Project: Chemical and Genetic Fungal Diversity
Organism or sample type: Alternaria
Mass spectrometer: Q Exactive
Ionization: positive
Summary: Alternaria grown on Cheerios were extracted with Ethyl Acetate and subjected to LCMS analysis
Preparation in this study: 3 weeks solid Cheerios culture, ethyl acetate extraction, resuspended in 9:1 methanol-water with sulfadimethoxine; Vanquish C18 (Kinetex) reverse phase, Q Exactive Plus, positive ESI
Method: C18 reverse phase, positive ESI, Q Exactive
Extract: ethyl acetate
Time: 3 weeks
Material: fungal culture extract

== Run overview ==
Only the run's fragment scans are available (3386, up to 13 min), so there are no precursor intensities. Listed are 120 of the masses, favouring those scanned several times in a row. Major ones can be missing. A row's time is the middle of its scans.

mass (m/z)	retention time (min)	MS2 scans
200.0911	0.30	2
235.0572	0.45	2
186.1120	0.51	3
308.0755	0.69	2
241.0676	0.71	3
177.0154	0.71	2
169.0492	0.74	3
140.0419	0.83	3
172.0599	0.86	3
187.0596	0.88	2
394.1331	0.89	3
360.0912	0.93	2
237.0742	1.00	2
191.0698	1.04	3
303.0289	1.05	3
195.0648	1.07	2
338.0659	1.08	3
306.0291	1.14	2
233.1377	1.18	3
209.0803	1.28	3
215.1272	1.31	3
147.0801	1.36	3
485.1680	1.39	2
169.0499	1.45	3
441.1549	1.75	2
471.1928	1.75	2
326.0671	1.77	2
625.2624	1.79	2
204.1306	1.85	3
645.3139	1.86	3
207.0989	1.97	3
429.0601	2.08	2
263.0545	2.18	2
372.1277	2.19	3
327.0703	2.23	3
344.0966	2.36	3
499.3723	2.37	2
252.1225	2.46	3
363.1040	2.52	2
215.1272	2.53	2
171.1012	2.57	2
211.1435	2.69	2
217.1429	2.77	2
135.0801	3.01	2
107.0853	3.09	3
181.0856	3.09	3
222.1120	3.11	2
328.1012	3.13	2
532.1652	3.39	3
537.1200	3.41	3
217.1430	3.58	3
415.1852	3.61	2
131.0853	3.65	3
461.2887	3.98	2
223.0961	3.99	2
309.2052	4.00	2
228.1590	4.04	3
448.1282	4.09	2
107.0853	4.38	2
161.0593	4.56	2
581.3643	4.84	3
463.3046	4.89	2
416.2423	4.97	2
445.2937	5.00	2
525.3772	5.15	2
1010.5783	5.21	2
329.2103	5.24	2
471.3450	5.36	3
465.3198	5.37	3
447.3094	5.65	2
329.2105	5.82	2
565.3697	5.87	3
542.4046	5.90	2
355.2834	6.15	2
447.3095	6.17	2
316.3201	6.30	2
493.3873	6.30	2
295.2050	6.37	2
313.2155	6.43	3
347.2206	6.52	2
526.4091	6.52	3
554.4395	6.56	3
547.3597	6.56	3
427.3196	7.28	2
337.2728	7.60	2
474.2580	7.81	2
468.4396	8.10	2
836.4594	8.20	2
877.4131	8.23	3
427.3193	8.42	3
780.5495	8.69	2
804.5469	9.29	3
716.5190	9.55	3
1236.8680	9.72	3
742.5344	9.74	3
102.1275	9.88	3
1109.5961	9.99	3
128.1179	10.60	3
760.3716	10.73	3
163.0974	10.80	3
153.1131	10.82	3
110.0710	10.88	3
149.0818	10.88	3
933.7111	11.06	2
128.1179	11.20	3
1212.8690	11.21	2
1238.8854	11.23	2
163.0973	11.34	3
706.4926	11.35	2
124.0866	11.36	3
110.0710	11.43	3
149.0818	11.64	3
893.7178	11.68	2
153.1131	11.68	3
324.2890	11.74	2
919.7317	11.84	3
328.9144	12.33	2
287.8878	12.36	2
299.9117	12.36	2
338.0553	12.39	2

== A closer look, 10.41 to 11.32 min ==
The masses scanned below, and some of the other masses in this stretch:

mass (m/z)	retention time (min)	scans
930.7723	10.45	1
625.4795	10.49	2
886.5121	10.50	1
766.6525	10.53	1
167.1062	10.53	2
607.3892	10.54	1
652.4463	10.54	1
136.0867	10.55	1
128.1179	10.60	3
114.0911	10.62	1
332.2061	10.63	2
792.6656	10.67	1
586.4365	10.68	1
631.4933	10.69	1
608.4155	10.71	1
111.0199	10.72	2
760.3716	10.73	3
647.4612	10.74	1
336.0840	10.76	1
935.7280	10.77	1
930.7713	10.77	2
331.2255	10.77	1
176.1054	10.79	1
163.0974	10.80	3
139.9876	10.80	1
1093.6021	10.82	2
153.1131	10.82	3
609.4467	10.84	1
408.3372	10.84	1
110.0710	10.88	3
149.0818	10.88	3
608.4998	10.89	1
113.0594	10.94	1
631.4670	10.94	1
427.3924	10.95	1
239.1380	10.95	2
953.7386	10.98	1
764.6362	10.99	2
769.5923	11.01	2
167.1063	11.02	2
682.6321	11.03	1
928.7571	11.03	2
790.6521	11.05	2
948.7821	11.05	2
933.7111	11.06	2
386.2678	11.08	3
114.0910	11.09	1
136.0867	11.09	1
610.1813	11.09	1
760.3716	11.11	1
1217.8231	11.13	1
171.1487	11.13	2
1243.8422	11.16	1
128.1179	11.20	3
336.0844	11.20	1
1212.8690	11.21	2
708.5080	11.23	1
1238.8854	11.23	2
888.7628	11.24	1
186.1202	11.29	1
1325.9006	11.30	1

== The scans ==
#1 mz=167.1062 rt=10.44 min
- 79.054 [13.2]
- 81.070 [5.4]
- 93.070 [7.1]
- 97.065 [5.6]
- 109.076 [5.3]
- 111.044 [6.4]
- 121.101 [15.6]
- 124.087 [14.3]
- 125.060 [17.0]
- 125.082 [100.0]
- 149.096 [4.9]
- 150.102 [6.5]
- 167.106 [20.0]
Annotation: Ion C10H15O2+, likely [M+H]+ of C10H14O2; structure open. Some main peaks are unassigned, so the spectrum may be mixed.

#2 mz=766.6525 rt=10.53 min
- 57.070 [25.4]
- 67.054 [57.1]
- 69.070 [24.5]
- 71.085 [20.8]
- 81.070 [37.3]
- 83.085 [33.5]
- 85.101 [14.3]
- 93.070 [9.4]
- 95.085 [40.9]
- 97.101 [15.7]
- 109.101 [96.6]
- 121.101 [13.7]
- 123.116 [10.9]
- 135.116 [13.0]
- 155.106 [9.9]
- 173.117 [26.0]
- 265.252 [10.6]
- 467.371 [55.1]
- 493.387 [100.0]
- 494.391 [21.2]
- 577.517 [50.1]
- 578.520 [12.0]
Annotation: Best ion formula, uncertain: C46H88NO7+.
Fragment ions:
- 57.070 = C4H9+
- 67.054 = C5H7+
- 69.070 = C5H9+
- 71.085 = C5H11+
- 81.070 = C6H9+
- 83.085 = C6H11+
- 85.101 = C6H13+
- 93.070 = C7H9+
- 95.085 = C7H11+
- 97.101 = C7H13+
- 109.101 = C8H13+
- 123.116 = C9H15+
- 135.116 = C10H15+
- 155.106 = C9H15O2+
- 173.117 = C9H17O3+
- 265.252 = C18H33O+
- 467.371 = C28H51O5+
- 493.387 = C30H53O5+
- 577.517 = C37H69O4+

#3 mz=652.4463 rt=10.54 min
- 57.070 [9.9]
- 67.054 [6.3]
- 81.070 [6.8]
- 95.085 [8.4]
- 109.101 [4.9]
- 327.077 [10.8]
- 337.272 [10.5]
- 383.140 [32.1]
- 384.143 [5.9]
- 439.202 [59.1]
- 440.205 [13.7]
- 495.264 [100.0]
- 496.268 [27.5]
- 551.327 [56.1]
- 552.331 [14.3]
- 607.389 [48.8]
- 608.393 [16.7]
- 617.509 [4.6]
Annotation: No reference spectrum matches. No confident formula. Neutral losses: C2H7N to 607.389. Small ions: 95.085 C7H11+, 81.070 C6H9+, 67.054 C5H7+, 57.070 C4H9+.

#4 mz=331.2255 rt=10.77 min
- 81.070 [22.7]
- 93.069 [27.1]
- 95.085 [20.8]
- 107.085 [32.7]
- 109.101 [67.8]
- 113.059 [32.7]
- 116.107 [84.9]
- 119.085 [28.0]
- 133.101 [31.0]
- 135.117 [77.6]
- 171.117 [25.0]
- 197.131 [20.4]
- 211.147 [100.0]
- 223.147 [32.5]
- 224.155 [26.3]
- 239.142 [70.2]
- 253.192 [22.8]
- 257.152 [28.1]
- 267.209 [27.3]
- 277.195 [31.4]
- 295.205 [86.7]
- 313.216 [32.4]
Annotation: Ion C21H31O3+, likely [M+H]+ of C21H30O3; structure open.
Fragment ions:
- 81.070 = C6H9+
- 93.069 = C7H9+
- 95.085 = C7H11+
- 107.085 = C8H11+
- 109.101 = C8H13+
- 113.059 = C6H9O2+
- 119.085 = C9H11+
- 133.101 = C10H13+
- 135.117 = C10H15+
- 171.117 = C13H15+
- 197.131 = C15H17+
- 211.147 = C16H19+
- 224.155 = C17H20+•
- 257.152 = C17H21O2+ (loss of C4H10O)
- 267.209 = C20H27+ (loss of CH2O2 + H2O)
- 277.195 = C21H25+ (loss of 3 H2O)
- 295.205 = C21H27O+ (loss of 2 H2O)
- 313.216 = C21H29O2+ (loss of H2O)
Structure candidates for C21H30O3 [M+H]+, most likely first:
- 0.05 Bezisterim, C#CC1(O)CCC2C3C(O)C=C4CC(O)CCC4(C)C3CCC21C
- 0.03 Tricycloalternarene 9b, CC(C)=CCC=C(C)C1CCC2(C)OC3=C(CC12)C(=O)C(O)CC3
- 0.03 CC(C)=CCC=C(C)C1CCC2(C)OC3=C(CC12)C(=O)CCC3O
- 0.89 something else

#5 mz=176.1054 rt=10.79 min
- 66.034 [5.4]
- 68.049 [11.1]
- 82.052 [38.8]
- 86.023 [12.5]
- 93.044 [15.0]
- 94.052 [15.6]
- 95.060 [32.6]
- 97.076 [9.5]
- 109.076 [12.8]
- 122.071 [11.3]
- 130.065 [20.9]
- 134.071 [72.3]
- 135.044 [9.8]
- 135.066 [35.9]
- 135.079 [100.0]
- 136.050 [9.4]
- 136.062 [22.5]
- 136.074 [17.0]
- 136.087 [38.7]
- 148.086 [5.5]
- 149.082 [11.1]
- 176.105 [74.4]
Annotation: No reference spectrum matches. No confident formula. Small ions: 149.082 C7H9N4+, 148.086 C8H10N3+, 136.087 C7H10N3+, 135.066 C6H7N4+, 134.071 C7H8N3+, 130.065 C9H8N+, 122.071 C6H8N3+, 109.076 C6H9N2+, 68.049 C4H6N+, 66.034 C4H4N+. Often a marker: 130.065 (indole methylene); isomers are possible.

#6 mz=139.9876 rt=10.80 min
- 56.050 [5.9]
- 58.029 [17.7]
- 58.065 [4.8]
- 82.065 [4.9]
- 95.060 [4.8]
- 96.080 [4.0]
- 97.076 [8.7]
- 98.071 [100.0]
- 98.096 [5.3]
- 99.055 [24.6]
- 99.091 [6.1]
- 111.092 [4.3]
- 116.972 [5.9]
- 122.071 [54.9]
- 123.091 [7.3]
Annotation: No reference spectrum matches. No confident formula.

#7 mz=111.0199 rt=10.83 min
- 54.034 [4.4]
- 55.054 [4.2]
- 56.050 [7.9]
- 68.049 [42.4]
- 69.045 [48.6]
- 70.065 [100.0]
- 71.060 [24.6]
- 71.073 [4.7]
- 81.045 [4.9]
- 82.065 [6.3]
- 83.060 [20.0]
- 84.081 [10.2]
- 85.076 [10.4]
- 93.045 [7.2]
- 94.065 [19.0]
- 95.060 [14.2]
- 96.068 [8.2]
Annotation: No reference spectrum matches. No confident formula.

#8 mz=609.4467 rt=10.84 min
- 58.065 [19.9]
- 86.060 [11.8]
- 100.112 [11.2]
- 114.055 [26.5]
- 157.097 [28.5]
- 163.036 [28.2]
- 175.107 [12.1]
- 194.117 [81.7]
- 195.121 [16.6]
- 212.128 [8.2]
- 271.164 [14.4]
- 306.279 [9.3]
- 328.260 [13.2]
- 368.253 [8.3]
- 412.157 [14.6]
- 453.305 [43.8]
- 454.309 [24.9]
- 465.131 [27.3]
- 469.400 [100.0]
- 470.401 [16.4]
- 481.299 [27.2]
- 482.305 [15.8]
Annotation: Best ion formula, uncertain: C37H62NaO5+. Another ion of the same compound would help confirm this.

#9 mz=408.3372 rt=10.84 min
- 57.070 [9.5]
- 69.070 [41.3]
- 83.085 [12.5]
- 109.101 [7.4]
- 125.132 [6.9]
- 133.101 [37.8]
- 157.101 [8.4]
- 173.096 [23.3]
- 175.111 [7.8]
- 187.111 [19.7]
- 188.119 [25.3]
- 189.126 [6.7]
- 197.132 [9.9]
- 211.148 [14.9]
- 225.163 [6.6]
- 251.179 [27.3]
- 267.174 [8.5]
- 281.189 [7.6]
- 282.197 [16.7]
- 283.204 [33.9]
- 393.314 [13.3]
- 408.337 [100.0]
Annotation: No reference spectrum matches. No confident formula. Small ions: 157.101 C12H13+, 133.101 C10H13+, 125.132 C9H17+, 109.101 C8H13+, 83.085 C6H11+, 69.070 C5H9+, 57.070 C4H9+.

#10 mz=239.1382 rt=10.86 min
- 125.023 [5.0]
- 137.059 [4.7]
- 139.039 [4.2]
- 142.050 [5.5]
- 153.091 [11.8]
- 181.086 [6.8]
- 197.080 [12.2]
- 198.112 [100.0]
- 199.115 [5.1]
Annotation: Best ion formula, uncertain: C12H19N2O3+.
Fragment ions:
- 125.023 = C6H5O3+
- 137.059 = C8H9O2+
- 139.039 = C7H7O3+
- 142.050 = C6H8NO3+ (loss of C6H11N)
- 153.091 = C9H13O2+ (loss of C3H6N2O)
- 181.086 = C10H13O3+ (loss of C2H6N2)
- 198.112 = C10H16NO3+ (loss of C2H3N)

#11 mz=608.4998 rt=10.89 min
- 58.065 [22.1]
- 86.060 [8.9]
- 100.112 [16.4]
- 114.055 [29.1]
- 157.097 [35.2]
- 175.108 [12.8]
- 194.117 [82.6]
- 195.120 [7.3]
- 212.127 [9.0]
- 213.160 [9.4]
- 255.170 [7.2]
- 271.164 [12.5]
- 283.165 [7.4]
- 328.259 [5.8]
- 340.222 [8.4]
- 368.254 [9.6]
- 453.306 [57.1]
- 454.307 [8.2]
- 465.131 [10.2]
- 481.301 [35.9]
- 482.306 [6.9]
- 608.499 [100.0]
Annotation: Best ion formula, uncertain: C38H67NNaO3+.

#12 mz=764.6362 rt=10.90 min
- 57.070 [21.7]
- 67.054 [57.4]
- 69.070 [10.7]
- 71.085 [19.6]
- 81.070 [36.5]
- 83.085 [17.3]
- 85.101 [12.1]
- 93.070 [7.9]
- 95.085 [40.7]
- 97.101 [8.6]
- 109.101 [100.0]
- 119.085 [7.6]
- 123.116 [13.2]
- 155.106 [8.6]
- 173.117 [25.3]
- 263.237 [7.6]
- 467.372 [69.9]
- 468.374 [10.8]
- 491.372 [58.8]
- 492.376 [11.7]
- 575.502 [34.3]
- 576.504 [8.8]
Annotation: Best ion formula, uncertain: C46H86NO7+.
Fragment ions:
- 57.070 = C4H9+
- 67.054 = C5H7+
- 69.070 = C5H9+
- 71.085 = C5H11+
- 81.070 = C6H9+
- 83.085 = C6H11+
- 85.101 = C6H13+
- 93.070 = C7H9+
- 95.085 = C7H11+
- 97.101 = C7H13+
- 109.101 = C8H13+
- 119.085 = C9H11+
- 123.116 = C9H15+
- 155.106 = C9H15O2+
- 173.117 = C9H17O3+
- 263.237 = C18H31O+
- 467.372 = C28H51O5+
- 491.372 = C30H51O5+
- 575.502 = C37H67O4+

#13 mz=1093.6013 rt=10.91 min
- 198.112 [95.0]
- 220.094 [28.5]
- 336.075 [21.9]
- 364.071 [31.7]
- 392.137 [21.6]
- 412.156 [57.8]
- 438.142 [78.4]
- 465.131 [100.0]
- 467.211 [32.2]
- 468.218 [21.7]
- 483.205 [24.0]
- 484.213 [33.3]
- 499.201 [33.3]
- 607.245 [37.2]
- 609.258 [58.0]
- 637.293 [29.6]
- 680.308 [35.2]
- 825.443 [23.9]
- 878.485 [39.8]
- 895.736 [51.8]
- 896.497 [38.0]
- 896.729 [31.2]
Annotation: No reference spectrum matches. No confident formula.

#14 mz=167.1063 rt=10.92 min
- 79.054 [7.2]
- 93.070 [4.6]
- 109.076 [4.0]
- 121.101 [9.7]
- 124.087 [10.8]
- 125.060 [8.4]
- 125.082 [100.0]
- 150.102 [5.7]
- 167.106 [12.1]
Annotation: Ion C10H15O2+, likely [M+H]+ of C10H14O2; structure open. Some main peaks are unassigned, so the spectrum may be mixed.

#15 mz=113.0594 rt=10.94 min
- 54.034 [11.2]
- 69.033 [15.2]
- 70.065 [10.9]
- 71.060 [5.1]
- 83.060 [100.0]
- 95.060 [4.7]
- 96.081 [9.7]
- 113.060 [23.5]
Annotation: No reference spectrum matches. No confident formula. Small ions: 83.060 C4H7N2+, 71.060 C3H7N2+, 69.033 C4H5O+, 54.034 C3H4N+.

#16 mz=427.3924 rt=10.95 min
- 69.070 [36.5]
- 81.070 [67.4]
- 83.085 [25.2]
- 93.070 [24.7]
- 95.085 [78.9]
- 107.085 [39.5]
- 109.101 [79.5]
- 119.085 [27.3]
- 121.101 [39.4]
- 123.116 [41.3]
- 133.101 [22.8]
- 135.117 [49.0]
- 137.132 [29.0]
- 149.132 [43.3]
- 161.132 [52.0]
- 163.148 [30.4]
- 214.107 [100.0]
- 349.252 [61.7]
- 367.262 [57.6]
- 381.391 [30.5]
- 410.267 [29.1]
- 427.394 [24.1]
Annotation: Best ion formula, uncertain: C30H51O+. Another ion of the same compound would help confirm this.
Fragment ions:
- 69.070 = C5H9+
- 81.070 = C6H9+
- 83.085 = C6H11+
- 93.070 = C7H9+
- 95.085 = C7H11+
- 107.085 = C8H11+
- 109.101 = C8H13+
- 119.085 = C9H11+
- 123.116 = C9H15+
- 133.101 = C10H13+
- 135.117 = C10H15+
- 137.132 = C10H17+
- 149.132 = C11H17+
- 161.132 = C12H17+
- 163.148 = C12H19+
- 427.394 = C30H51O+ (precursor)

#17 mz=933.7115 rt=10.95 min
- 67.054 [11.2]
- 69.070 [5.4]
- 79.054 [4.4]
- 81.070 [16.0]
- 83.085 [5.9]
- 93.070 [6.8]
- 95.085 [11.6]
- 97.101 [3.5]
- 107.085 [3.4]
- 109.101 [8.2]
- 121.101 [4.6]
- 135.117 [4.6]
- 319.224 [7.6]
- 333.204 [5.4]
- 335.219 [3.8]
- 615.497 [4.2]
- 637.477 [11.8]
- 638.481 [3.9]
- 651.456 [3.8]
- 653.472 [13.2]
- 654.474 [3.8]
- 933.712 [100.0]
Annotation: Best ion formula, uncertain: C57H98NaO8+.
Fragment ions:
- 67.054 = C5H7+
- 69.070 = C5H9+
- 79.054 = C6H7+
- 81.070 = C6H9+
- 83.085 = C6H11+
- 93.070 = C7H9+
- 95.085 = C7H11+
- 97.101 = C7H13+
- 107.085 = C8H11+
- 109.101 = C8H13+
- 135.117 = C10H15+
- 319.224 = C18H32NaO3+
- 333.204 = C18H30NaO4+
- 335.219 = C18H32NaO4+
- 615.497 = C39H67O5+
- 637.477 = C39H66NaO5+
- 651.456 = C39H64NaO6+
- 653.472 = C39H66NaO6+
- 933.712 = C57H98NaO8+ (precursor)

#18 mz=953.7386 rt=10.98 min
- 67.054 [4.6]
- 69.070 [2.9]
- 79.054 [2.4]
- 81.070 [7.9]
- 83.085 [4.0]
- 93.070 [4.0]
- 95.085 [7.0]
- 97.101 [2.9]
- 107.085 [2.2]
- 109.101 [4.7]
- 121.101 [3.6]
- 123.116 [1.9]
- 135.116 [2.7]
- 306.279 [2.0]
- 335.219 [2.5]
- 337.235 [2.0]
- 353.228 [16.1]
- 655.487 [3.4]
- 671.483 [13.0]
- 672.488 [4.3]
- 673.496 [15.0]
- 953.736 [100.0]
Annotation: Best ion formula, uncertain: C57H102NaO9+.
Fragment ions:
- 67.054 = C5H7+
- 69.070 = C5H9+
- 79.054 = C6H7+
- 81.070 = C6H9+
- 83.085 = C6H11+
- 93.070 = C7H9+
- 95.085 = C7H11+
- 97.101 = C7H13+
- 107.085 = C8H11+
- 109.101 = C8H13+
- 123.116 = C9H15+
- 135.116 = C10H15+
- 335.219 = C18H32NaO4+
- 337.235 = C18H34NaO4+
- 353.228 = C18H34NaO5+
- 655.487 = C39H68NaO6+
- 671.483 = C39H68NaO7+
- 953.736 = C57H102NaO9+ (precursor)

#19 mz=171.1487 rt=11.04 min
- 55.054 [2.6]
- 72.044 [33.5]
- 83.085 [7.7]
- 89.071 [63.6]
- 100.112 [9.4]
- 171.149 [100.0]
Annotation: Ion C9H19N2O+, likely [M+H]+ of C9H18N2O; structure open.
Fragment ions:
- 55.054 = C4H7+
- 72.044 = C3H6NO+ (loss of C6H13N)
- 83.085 = C6H11+ (loss of C3H8N2O)
- 89.071 = C3H9N2O+ (loss of C6H10)
- 100.112 = C6H14N+ (loss of C3H5NO)
- 171.149 = C9H19N2O+ (precursor)
Structure candidates for C9H18N2O [M+H]+, most likely first:
- 0.28 3-Cyclohexyl-1,1-dimethylurea, CN(C)C(=O)NC1CCCCC1
- 0.72 something else

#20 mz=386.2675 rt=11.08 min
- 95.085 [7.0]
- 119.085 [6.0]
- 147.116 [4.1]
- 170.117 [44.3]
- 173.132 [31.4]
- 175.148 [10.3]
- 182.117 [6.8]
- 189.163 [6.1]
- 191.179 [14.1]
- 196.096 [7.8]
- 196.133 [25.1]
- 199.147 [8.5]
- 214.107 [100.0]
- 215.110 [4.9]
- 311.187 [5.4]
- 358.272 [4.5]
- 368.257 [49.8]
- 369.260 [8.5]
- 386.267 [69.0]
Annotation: Ion C24H36NO3+, likely [M+H]+ of C24H35NO3; structure open.
Fragment ions:
- 95.085 = C7H11+
- 119.085 = C9H11+
- 147.116 = C11H15+
- 170.117 = C9H16NO2+
- 173.132 = C13H17+
- 175.148 = C13H19+
- 182.117 = C10H16NO2+
- 189.163 = C14H21+
- 191.179 = C14H23+
- 196.096 = C10H14NO3+
- 196.133 = C11H18NO2+
- 199.147 = C15H19+
- 358.272 = C23H36NO2+ (loss of CO)
- 368.257 = C24H34NO2+ (loss of H2O)
- 386.267 = C24H36NO3+ (precursor)

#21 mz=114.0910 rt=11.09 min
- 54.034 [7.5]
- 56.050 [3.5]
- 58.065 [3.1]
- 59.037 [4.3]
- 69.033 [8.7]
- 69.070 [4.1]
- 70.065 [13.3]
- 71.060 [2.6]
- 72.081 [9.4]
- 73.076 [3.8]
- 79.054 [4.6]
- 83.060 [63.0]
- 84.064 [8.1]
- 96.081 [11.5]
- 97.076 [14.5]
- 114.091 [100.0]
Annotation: Ion C6H12NO+, likely [M+H]+ of C6H11NO; structure open.

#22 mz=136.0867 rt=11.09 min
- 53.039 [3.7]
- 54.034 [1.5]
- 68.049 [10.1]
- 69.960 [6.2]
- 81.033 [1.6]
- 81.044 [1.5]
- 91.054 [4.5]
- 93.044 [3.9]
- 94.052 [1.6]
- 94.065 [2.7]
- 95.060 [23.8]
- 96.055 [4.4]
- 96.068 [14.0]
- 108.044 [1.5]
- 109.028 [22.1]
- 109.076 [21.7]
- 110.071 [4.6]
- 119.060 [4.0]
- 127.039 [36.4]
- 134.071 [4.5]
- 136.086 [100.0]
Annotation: Composition C7H10N3+; not identified further.
Fragment ions:
- 53.039 = C4H5+ (loss of C3H5N3)
- 54.034 = C3H4N+ (loss of C4H6N2)
- 68.049 = C4H6N+ (loss of C3H4N2)
- 81.044 = C4H5N2+ (loss of C3H5N)
- 93.044 = C5H5N2+ (loss of C2H5N)
- 94.065 = C6H8N+ (loss of CH2N2)
- 95.060 = C5H7N2+ (loss of C2H3N)
- 96.055 = C4H6N3+ (loss of C3H4)
- 109.076 = C6H9N2+ (loss of HCN)
- 110.071 = C5H8N3+ (loss of C2H2)
- 119.060 = C7H7N2+ (loss of NH3)
- 136.086 = C7H10N3+ (precursor)

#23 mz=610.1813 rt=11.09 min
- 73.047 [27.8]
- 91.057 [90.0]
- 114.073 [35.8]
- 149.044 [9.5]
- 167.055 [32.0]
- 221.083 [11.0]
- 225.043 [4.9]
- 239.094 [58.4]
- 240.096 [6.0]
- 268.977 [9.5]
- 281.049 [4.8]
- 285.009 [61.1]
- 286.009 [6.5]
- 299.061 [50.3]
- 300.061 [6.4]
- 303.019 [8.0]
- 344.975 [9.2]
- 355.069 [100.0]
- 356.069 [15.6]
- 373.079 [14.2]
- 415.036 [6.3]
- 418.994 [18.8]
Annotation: Reads as siloxane background ion.

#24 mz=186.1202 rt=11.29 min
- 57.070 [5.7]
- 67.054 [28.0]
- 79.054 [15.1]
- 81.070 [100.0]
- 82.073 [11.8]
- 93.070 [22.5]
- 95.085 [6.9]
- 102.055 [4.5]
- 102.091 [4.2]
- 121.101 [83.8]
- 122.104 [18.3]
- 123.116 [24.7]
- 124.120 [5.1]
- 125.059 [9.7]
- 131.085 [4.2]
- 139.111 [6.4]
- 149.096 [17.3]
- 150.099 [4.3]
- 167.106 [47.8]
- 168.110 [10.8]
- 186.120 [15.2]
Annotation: Ion C10H17O3+, likely [M+H]+ of C10H16O3; structure open. What was isolated is the M+1 isotope of that ion.

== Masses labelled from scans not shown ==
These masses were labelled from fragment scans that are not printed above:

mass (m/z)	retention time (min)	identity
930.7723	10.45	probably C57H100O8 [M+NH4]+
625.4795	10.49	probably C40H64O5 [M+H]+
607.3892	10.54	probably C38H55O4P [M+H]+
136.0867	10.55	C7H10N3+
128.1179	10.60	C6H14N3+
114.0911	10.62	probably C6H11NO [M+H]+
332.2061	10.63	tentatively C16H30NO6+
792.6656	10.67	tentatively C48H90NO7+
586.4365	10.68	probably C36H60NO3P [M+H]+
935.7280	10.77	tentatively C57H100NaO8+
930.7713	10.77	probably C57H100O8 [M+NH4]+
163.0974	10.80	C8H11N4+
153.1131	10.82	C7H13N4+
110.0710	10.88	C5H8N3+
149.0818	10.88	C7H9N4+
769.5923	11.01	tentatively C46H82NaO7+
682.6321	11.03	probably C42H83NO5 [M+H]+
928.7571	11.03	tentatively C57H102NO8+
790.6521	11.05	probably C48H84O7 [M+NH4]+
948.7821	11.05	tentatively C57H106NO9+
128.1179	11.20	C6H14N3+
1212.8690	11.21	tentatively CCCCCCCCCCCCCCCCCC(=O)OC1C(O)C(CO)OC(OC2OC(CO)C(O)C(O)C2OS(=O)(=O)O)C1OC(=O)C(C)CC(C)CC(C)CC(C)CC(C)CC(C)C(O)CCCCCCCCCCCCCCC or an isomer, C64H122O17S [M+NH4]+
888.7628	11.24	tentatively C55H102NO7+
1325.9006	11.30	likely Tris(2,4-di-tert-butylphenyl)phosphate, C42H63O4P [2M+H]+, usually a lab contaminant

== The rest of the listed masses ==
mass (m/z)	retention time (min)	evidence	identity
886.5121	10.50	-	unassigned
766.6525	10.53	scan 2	tentatively C46H88NO7+
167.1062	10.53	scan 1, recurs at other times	probably C10H14O2 [M+H]+ (the spectrum may be mixed) (perhaps background, or a peak's tail)
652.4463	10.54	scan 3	unassigned
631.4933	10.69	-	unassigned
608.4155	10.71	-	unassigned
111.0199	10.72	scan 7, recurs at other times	unassigned (perhaps background, or a peak's tail)
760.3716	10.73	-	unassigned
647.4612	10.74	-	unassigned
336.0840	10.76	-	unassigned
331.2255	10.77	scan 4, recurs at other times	probably C21H30O3 [M+H]+ (perhaps background, or a peak's tail)
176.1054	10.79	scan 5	unassigned
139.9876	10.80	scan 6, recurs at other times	unassigned (perhaps background, or a peak's tail)
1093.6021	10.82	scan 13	unassigned
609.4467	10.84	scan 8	tentatively C37H62NaO5+
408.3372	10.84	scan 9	unassigned
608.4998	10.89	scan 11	tentatively C38H67NNaO3+
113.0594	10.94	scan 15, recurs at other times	unassigned (perhaps background, or a peak's tail)
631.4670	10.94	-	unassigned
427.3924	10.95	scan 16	tentatively C30H51O+
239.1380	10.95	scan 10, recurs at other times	tentatively C12H19N2O3+ (perhaps background, or a peak's tail)
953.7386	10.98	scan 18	tentatively C57H102NaO9+
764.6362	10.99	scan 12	tentatively C46H86NO7+
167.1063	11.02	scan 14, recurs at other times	probably C10H14O2 [M+H]+ (the spectrum may be mixed) (perhaps background, or a peak's tail)
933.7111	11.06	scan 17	tentatively C57H98NaO8+
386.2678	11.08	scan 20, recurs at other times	probably C24H35NO3 [M+H]+ (perhaps background, or a peak's tail)
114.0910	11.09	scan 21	probably C6H11NO [M+H]+
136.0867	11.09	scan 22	C7H10N3+
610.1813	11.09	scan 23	probably a siloxane background ion
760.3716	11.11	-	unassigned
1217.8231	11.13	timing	probably [M+Na]+ of the molecule that gives 1212.8690 (C64H122O17S)
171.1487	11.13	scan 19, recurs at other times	probably C9H18N2O [M+H]+ (perhaps background, or a peak's tail)
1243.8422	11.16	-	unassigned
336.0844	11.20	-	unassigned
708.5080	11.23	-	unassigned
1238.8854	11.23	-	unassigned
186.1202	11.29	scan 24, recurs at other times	perhaps an isotope peak of C10H17O3+ (perhaps background, or a peak's tail)

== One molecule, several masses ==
- At 11.21 min, 2 masses probably come from one molecule, tentatively CCCCCCCCCCCCCCCCCC(=O)OC1C(O)C(CO)OC(OC2OC(CO)C(O)C(O)C2OS(=O)(=O)O)C1OC(=O)C(C)CC(C)CC(C)CC(C)CC(C)CC(C)C(O)CCCCCCCCCCCCCCC or an isomer (C64H122O17S): 1212.8690 [M+NH4]+ and 1217.8231 [M+Na]+.